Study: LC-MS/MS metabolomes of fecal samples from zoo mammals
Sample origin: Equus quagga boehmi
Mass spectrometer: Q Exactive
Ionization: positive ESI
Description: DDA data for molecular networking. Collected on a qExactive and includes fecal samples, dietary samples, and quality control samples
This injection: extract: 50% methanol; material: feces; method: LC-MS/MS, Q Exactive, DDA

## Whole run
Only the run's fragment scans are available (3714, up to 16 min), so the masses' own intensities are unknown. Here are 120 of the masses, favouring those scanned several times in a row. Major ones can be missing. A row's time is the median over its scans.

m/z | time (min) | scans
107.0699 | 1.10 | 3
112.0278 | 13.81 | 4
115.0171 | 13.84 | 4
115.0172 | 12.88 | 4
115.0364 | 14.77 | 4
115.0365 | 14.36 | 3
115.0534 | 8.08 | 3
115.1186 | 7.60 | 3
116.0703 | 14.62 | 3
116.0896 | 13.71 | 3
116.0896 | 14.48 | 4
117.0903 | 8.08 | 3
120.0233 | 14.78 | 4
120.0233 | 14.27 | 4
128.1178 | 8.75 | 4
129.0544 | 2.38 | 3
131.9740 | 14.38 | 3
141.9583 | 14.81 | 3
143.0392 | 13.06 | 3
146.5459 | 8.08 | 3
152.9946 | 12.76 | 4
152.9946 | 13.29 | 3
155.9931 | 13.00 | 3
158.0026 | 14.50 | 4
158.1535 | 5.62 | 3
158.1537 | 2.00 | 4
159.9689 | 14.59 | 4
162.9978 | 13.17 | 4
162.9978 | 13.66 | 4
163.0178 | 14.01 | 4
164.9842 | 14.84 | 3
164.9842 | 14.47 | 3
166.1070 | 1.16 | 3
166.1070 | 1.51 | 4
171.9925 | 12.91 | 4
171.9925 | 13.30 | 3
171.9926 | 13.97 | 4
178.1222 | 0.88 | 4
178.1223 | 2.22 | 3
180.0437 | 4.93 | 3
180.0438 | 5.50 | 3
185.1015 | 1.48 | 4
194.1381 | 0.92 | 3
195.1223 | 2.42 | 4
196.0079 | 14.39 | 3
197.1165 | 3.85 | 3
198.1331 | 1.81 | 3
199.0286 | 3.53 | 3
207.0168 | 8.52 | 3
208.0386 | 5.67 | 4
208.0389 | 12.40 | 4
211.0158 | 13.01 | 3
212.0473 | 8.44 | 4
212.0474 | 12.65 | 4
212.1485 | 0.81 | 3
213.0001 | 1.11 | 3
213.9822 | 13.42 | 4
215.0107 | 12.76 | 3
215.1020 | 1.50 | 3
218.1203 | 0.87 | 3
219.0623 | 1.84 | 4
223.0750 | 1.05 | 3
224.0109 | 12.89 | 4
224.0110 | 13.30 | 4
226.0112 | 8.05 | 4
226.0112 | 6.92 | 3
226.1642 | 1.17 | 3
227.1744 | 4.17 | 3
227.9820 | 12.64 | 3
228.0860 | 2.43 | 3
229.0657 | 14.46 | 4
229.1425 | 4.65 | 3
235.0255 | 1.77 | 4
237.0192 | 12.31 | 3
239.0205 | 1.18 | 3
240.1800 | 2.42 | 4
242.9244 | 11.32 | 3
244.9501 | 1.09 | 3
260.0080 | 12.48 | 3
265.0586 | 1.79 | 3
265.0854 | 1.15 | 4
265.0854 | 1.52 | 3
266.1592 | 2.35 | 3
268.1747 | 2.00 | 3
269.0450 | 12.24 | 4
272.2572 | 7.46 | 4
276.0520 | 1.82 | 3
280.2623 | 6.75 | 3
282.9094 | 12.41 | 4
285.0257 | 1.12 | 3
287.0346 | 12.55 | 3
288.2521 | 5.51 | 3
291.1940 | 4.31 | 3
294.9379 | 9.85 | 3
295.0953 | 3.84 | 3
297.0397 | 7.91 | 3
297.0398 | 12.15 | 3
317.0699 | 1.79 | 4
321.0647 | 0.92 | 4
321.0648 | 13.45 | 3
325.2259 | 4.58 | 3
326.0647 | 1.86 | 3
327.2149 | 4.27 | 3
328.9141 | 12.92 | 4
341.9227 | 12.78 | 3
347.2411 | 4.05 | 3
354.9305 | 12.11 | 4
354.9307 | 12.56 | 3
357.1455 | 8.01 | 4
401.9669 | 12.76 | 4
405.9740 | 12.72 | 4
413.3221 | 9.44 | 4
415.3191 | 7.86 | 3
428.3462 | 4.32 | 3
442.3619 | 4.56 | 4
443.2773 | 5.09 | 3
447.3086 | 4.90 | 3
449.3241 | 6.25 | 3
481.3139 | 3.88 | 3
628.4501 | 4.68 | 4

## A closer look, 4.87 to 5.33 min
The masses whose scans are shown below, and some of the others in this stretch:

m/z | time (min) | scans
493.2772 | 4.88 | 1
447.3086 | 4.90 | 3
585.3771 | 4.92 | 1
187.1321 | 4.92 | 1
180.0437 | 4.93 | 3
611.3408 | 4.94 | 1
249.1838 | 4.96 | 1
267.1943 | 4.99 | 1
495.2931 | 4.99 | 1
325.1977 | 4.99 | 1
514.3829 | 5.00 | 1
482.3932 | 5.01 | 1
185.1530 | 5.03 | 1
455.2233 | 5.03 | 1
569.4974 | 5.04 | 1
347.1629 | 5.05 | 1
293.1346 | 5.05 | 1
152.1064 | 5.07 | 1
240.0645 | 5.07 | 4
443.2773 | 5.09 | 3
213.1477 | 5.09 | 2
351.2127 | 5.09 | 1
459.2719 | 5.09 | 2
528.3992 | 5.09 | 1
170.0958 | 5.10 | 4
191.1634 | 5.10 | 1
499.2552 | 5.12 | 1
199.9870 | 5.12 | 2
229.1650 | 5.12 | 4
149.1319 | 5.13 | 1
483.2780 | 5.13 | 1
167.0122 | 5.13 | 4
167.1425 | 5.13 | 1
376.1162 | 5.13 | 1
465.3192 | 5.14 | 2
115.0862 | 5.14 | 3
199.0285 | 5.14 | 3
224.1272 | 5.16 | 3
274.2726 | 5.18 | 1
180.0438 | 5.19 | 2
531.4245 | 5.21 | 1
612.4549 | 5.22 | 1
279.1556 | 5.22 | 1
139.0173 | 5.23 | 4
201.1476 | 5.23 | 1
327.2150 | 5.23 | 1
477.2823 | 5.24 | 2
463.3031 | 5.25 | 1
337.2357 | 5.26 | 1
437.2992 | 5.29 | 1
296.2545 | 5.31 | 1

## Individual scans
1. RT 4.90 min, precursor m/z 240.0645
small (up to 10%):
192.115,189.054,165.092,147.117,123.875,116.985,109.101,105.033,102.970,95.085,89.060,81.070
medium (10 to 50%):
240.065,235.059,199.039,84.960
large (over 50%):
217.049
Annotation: Likely calcium adduct ion: CaC8H14N3O3+. (p = 0.84)

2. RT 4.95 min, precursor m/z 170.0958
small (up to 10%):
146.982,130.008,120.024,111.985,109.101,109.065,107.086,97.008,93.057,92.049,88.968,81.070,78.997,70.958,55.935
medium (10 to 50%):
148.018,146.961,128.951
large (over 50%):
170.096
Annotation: Ion formula probably C12H12N+.

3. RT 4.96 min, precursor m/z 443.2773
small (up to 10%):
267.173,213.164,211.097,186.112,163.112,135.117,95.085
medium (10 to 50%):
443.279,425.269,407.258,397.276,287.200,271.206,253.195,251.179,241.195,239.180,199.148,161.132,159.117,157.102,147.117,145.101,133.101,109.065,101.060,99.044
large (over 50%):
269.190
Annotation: Composition C27H39O5+; not identified further. (p = 0.99).
Peak assignments:
- 95.085 = C7H11+
- 99.044 = C5H7O2+
- 101.060 = C5H9O2+
- 109.065 = C7H9O+
- 133.101 = C10H13+
- 135.117 = C10H15+
- 145.101 = C11H13+
- 147.117 = C11H15+
- 157.102 = C12H13+
- 159.117 = C12H15+
- 161.132 = C12H17+
- 163.112 = C11H15O+
- 199.148 = C15H19+
- 211.097 = C11H15O4+
- 213.164 = C16H21+
- 239.180 = C18H23+
- 241.195 = C18H25+
- 251.179 = C19H23+
- 253.195 = C19H25+
- 267.173 = C19H23O+
- 269.190 = C19H25O+
- 271.206 = C19H27O+
- 287.200 = C19H27O2+
- 407.258 = C27H35O3+ (loss of 2 H2O)
- 425.269 = C27H37O4+ (loss of H2O)
- 443.279 = precursor

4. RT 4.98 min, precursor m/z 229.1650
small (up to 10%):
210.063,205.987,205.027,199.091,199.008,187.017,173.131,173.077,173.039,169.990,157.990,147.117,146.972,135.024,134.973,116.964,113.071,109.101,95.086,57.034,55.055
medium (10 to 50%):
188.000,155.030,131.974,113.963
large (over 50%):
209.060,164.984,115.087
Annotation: Composition C10H21N4O2+; not identified further. This scan alone may not settle the call. Some main peaks are unassigned, so the spectrum may be mixed.

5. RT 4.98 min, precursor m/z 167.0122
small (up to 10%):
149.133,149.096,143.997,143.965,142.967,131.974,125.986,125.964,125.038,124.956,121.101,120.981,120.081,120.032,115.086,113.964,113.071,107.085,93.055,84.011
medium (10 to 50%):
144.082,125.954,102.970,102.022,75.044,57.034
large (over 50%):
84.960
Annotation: Likely calcium adduct ion: CaC5H7N2O2+. (p = 0.60)

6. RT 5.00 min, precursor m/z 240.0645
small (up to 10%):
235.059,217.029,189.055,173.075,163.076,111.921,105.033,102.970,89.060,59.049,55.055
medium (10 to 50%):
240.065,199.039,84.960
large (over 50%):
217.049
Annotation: Likely calcium adduct ion: CaC8H14N3O3+. (p = 0.84)

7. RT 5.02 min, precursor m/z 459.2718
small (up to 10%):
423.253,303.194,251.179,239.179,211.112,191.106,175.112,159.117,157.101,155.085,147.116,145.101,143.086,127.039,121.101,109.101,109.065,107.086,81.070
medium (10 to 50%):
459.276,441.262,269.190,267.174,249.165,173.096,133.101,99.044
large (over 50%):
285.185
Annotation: Composition C27H39O6+; not identified further. (p = 0.94).
Peak assignments:
- 81.070 = C6H9+
- 99.044 = C5H7O2+
- 107.086 = C8H11+
- 109.065 = C7H9O+
- 121.101 = C9H13+
- 133.101 = C10H13+
- 155.085 = C12H11+
- 173.096 = C12H13O+
- 239.179 = C18H23+
- 251.179 = C19H23+
- 267.174 = C19H23O+
- 269.190 = C19H25O+
- 285.185 = C19H25O2+
- 423.253 = C27H35O4+ (loss of 2 H2O)
- 459.276 = precursor

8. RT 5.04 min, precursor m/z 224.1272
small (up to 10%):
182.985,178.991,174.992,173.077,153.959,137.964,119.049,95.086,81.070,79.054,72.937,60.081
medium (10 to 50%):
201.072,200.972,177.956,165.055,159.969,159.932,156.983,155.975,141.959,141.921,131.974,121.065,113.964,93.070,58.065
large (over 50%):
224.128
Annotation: Ion formula probably C12H18NO3+. This spectrum alone may not be enough to confirm it. Some main peaks are unassigned, so the spectrum may be mixed.

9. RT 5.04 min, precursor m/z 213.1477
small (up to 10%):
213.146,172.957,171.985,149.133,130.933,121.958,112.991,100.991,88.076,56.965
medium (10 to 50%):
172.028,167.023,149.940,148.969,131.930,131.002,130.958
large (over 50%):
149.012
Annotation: Composition C12H21O3+; not identified further. This scan alone may not settle the call. Some main peaks are unassigned, so the spectrum may be mixed.

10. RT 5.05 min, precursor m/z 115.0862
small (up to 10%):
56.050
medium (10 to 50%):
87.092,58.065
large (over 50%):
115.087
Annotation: Tentatively 1,3-Dimethyl-2-imidazolidinone, CN1CCN(C)C1=O (C5H10N2O, [M+H]+). (p = 0.68).
Ranked candidates for C5H10N2O [M+H]+:
- 1,3-Dimethyl-2-imidazolidinone, CN1CCN(C)C1=O 68%
- 1-methylpiperazin-2-one, CN1CCNCC1=O 7%
- not listed 25%
Peak assignments:
- 56.050 = C3H6N+ (loss of C2H5NO)
- 58.065 = C3H8N+ (loss of C2H3NO)
- 87.092 = C4H11N2+ (loss of CO)
- 115.087 = precursor

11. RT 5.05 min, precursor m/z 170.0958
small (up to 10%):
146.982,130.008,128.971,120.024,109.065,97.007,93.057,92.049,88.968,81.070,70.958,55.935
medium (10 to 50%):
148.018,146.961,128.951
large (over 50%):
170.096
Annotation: Ion formula probably C12H12N+.

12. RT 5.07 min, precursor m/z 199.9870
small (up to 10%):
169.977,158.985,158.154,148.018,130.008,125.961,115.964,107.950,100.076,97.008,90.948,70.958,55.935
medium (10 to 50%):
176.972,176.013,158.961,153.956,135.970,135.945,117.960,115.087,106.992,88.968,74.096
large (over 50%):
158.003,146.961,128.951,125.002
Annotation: Likely iron adduct ion: FeC5H8N2O3+. (p = 0.95)

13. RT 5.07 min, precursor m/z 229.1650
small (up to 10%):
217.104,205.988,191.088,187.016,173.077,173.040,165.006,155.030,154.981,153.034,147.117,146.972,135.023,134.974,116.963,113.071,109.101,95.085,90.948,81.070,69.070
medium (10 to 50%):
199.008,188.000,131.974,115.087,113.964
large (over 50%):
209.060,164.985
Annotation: Composition C10H21N4O2+; not identified further. This scan alone may not settle the call. Some main peaks are unassigned, so the spectrum may be mixed.

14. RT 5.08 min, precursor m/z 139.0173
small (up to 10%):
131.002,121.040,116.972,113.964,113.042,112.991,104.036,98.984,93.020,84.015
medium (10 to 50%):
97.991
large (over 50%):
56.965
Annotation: Likely calcium adduct ion: CaC4H7N2O+. (p = 0.92)

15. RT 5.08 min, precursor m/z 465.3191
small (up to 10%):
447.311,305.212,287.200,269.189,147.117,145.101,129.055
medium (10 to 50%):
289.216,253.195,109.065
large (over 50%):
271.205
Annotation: Composition C27H45O6+; not identified further. (p = 0.99).
Peak assignments:
- 109.065 = C7H9O+
- 147.117 = C11H15+
- 253.195 = C19H25+
- 271.205 = C19H27O+
- 287.200 = C19H27O2+
- 289.216 = C19H29O2+
- 305.212 = C19H29O3+

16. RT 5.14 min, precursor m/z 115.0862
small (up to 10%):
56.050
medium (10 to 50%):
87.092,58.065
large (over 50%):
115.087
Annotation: Tentatively 1,3-Dimethyl-2-imidazolidinone, CN1CCN(C)C1=O (C5H10N2O, [M+H]+). (p = 0.68).
Ranked candidates for C5H10N2O [M+H]+:
- 1,3-Dimethyl-2-imidazolidinone, CN1CCN(C)C1=O 68%
- 1-methylpiperazin-2-one, CN1CCNCC1=O 7%
- not listed 25%
Peak assignments:
- 56.050 = C3H6N+ (loss of C2H5NO)
- 58.065 = C3H8N+ (loss of C2H3NO)
- 87.092 = C4H11N2+ (loss of CO)
- 115.087 = precursor

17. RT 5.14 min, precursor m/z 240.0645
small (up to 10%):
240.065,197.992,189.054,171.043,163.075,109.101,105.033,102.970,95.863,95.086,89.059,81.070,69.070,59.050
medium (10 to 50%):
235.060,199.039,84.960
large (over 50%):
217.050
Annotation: Likely calcium adduct ion: CaC8H14N3O3+. (p = 0.84)

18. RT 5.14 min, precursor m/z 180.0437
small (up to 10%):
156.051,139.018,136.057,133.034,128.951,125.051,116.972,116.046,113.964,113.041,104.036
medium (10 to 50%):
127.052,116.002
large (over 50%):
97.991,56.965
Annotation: Likely calcium adduct ion: CaC6H10N3O+. (p = 0.94)

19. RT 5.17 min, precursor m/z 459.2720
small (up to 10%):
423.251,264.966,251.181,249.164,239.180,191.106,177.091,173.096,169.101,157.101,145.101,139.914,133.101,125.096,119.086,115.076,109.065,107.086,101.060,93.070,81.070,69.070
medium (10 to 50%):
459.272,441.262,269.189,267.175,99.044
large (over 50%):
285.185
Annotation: Composition C27H39O6+; not identified further. (p = 0.94). Likely class: Steroids and steroid derivatives.
Peak assignments:
- 99.044 = C5H7O2+
- 107.086 = C8H11+
- 133.101 = C10H13+
- 173.096 = C12H13O+
- 239.180 = C18H23+
- 249.164 = C19H21+
- 267.175 = C19H23O+
- 269.189 = C19H25O+
- 285.185 = C19H25O2+
- 441.262 = C27H37O5+ (loss of H2O)
- 459.272 = precursor

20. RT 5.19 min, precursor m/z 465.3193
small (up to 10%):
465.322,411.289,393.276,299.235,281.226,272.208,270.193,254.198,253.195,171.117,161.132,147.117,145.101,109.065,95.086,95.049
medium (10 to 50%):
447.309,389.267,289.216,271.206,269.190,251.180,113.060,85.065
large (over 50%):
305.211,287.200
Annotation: Composition C27H45O6+; not identified further. (p = 1.00).
Peak assignments:
- 85.065 = C5H9O+
- 109.065 = C7H9O+
- 113.060 = C6H9O2+
- 145.101 = C11H13+
- 147.117 = C11H15+
- 251.180 = C19H23+
- 253.195 = C19H25+
- 271.206 = C19H27O+
- 287.200 = C19H27O2+
- 289.216 = C19H29O2+
- 305.211 = C19H29O3+
- 389.267 = C24H37O4+ (loss of C3H8O2)
- 447.309 = C27H43O5+ (loss of H2O)
- 465.322 = precursor

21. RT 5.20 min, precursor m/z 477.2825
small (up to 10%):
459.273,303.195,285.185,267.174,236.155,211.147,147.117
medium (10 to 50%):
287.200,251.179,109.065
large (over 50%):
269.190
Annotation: Ion formula probably C27H41O7+. (p = 0.85).
Peak assignments:
- 109.065 = C7H9O+
- 251.179 = C19H23+
- 269.190 = C19H25O+
- 285.185 = C19H25O2+
- 287.200 = C19H27O2+
- 303.195 = C19H27O3+
- 459.273 = C27H39O6+ (loss of H2O)

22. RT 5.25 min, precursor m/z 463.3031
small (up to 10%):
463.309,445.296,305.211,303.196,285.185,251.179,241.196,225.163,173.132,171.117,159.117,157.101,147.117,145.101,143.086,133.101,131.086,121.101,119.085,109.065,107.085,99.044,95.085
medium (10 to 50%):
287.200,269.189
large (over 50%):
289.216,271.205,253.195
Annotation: Composition C27H43O6+; not identified further. (p = 0.94).
Peak assignments:
- 95.085 = C7H11+
- 99.044 = C5H7O2+
- 109.065 = C7H9O+
- 143.086 = C11H11+
- 145.101 = C11H13+
- 147.117 = C11H15+
- 159.117 = C12H15+
- 251.179 = C19H23+
- 253.195 = C19H25+
- 269.189 = C19H25O+
- 271.205 = C19H27O+
- 285.185 = C19H25O2+
- 287.200 = C19H27O2+
- 289.216 = C19H29O2+
- 303.196 = C19H27O3+
- 305.211 = C19H29O3+
- 463.309 = precursor

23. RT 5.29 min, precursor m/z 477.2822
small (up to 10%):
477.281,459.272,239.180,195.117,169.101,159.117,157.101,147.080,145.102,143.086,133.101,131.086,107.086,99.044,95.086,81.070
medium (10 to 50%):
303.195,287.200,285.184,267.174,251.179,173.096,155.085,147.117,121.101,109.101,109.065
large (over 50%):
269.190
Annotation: Ion formula probably C27H41O7+. (p = 0.81).
Peak assignments:
- 81.070 = C6H9+
- 95.086 = C7H11+
- 99.044 = C5H7O2+
- 107.086 = C8H11+
- 109.065 = C7H9O+
- 109.101 = C8H13+
- 121.101 = C9H13+
- 133.101 = C10H13+
- 143.086 = C11H11+
- 147.117 = C11H15+
- 155.085 = C12H11+
- 159.117 = C12H15+
- 173.096 = C12H13O+
- 251.179 = C19H23+
- 267.174 = C19H23O+
- 269.190 = C19H25O+
- 285.184 = C19H25O2+
- 287.200 = C19H27O2+
- 303.195 = C19H27O3+
- 477.281 = precursor

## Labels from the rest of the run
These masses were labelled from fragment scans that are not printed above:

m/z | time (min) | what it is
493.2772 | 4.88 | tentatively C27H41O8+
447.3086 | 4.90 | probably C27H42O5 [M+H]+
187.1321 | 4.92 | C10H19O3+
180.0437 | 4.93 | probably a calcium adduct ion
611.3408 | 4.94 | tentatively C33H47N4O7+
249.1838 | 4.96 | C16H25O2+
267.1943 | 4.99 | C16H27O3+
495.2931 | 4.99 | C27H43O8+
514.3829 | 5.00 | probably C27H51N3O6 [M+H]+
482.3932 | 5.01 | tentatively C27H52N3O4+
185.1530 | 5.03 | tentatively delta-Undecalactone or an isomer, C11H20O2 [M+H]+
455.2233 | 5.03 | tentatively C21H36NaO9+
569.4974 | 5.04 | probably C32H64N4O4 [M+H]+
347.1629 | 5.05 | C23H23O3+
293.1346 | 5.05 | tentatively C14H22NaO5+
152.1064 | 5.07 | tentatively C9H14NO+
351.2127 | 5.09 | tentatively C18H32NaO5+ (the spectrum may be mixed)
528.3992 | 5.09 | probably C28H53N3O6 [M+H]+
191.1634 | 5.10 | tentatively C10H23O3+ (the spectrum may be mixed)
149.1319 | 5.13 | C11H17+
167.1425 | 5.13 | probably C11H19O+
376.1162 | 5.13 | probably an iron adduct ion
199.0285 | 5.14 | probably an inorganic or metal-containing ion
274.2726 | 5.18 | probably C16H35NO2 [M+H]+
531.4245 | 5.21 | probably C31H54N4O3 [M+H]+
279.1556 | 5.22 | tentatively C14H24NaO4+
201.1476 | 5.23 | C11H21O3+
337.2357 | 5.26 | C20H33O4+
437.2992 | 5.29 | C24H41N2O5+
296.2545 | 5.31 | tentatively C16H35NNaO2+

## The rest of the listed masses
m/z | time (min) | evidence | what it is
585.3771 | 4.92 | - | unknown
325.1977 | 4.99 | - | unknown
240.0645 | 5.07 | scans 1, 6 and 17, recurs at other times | probably a calcium adduct ion (perhaps background, or a peak's tail)
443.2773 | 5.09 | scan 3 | C27H39O5+
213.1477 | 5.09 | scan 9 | probably C12H21O3+ (the spectrum may be mixed)
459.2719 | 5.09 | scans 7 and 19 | C27H39O6+
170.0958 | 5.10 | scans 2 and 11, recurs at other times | tentatively C12H12N+ (perhaps background, or a peak's tail)
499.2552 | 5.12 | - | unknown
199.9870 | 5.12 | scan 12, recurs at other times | probably an iron adduct ion (perhaps background, or a peak's tail)
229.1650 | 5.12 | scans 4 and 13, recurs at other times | probably C10H21N4O2+ (the spectrum may be mixed) (perhaps background, or a peak's tail)
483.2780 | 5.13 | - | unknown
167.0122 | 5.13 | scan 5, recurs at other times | probably a calcium adduct ion (perhaps background, or a peak's tail)
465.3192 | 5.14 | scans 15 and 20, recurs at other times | C27H45O6+ (perhaps background, or a peak's tail)
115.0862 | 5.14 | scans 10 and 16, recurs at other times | tentatively 1,3-Dimethyl-2-imidazolidinone, C5H10N2O [M+H]+ (perhaps background, or a peak's tail)
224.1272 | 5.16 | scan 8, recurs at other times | tentatively C12H18NO3+ (the spectrum may be mixed) (perhaps background, or a peak's tail)
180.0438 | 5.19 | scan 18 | probably a calcium adduct ion
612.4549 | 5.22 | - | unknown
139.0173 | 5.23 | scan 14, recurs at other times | probably a calcium adduct ion (perhaps background, or a peak's tail)
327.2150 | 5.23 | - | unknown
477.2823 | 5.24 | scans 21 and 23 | tentatively C27H41O7+
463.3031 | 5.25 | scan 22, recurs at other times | C27H43O6+ (perhaps background, or a peak's tail)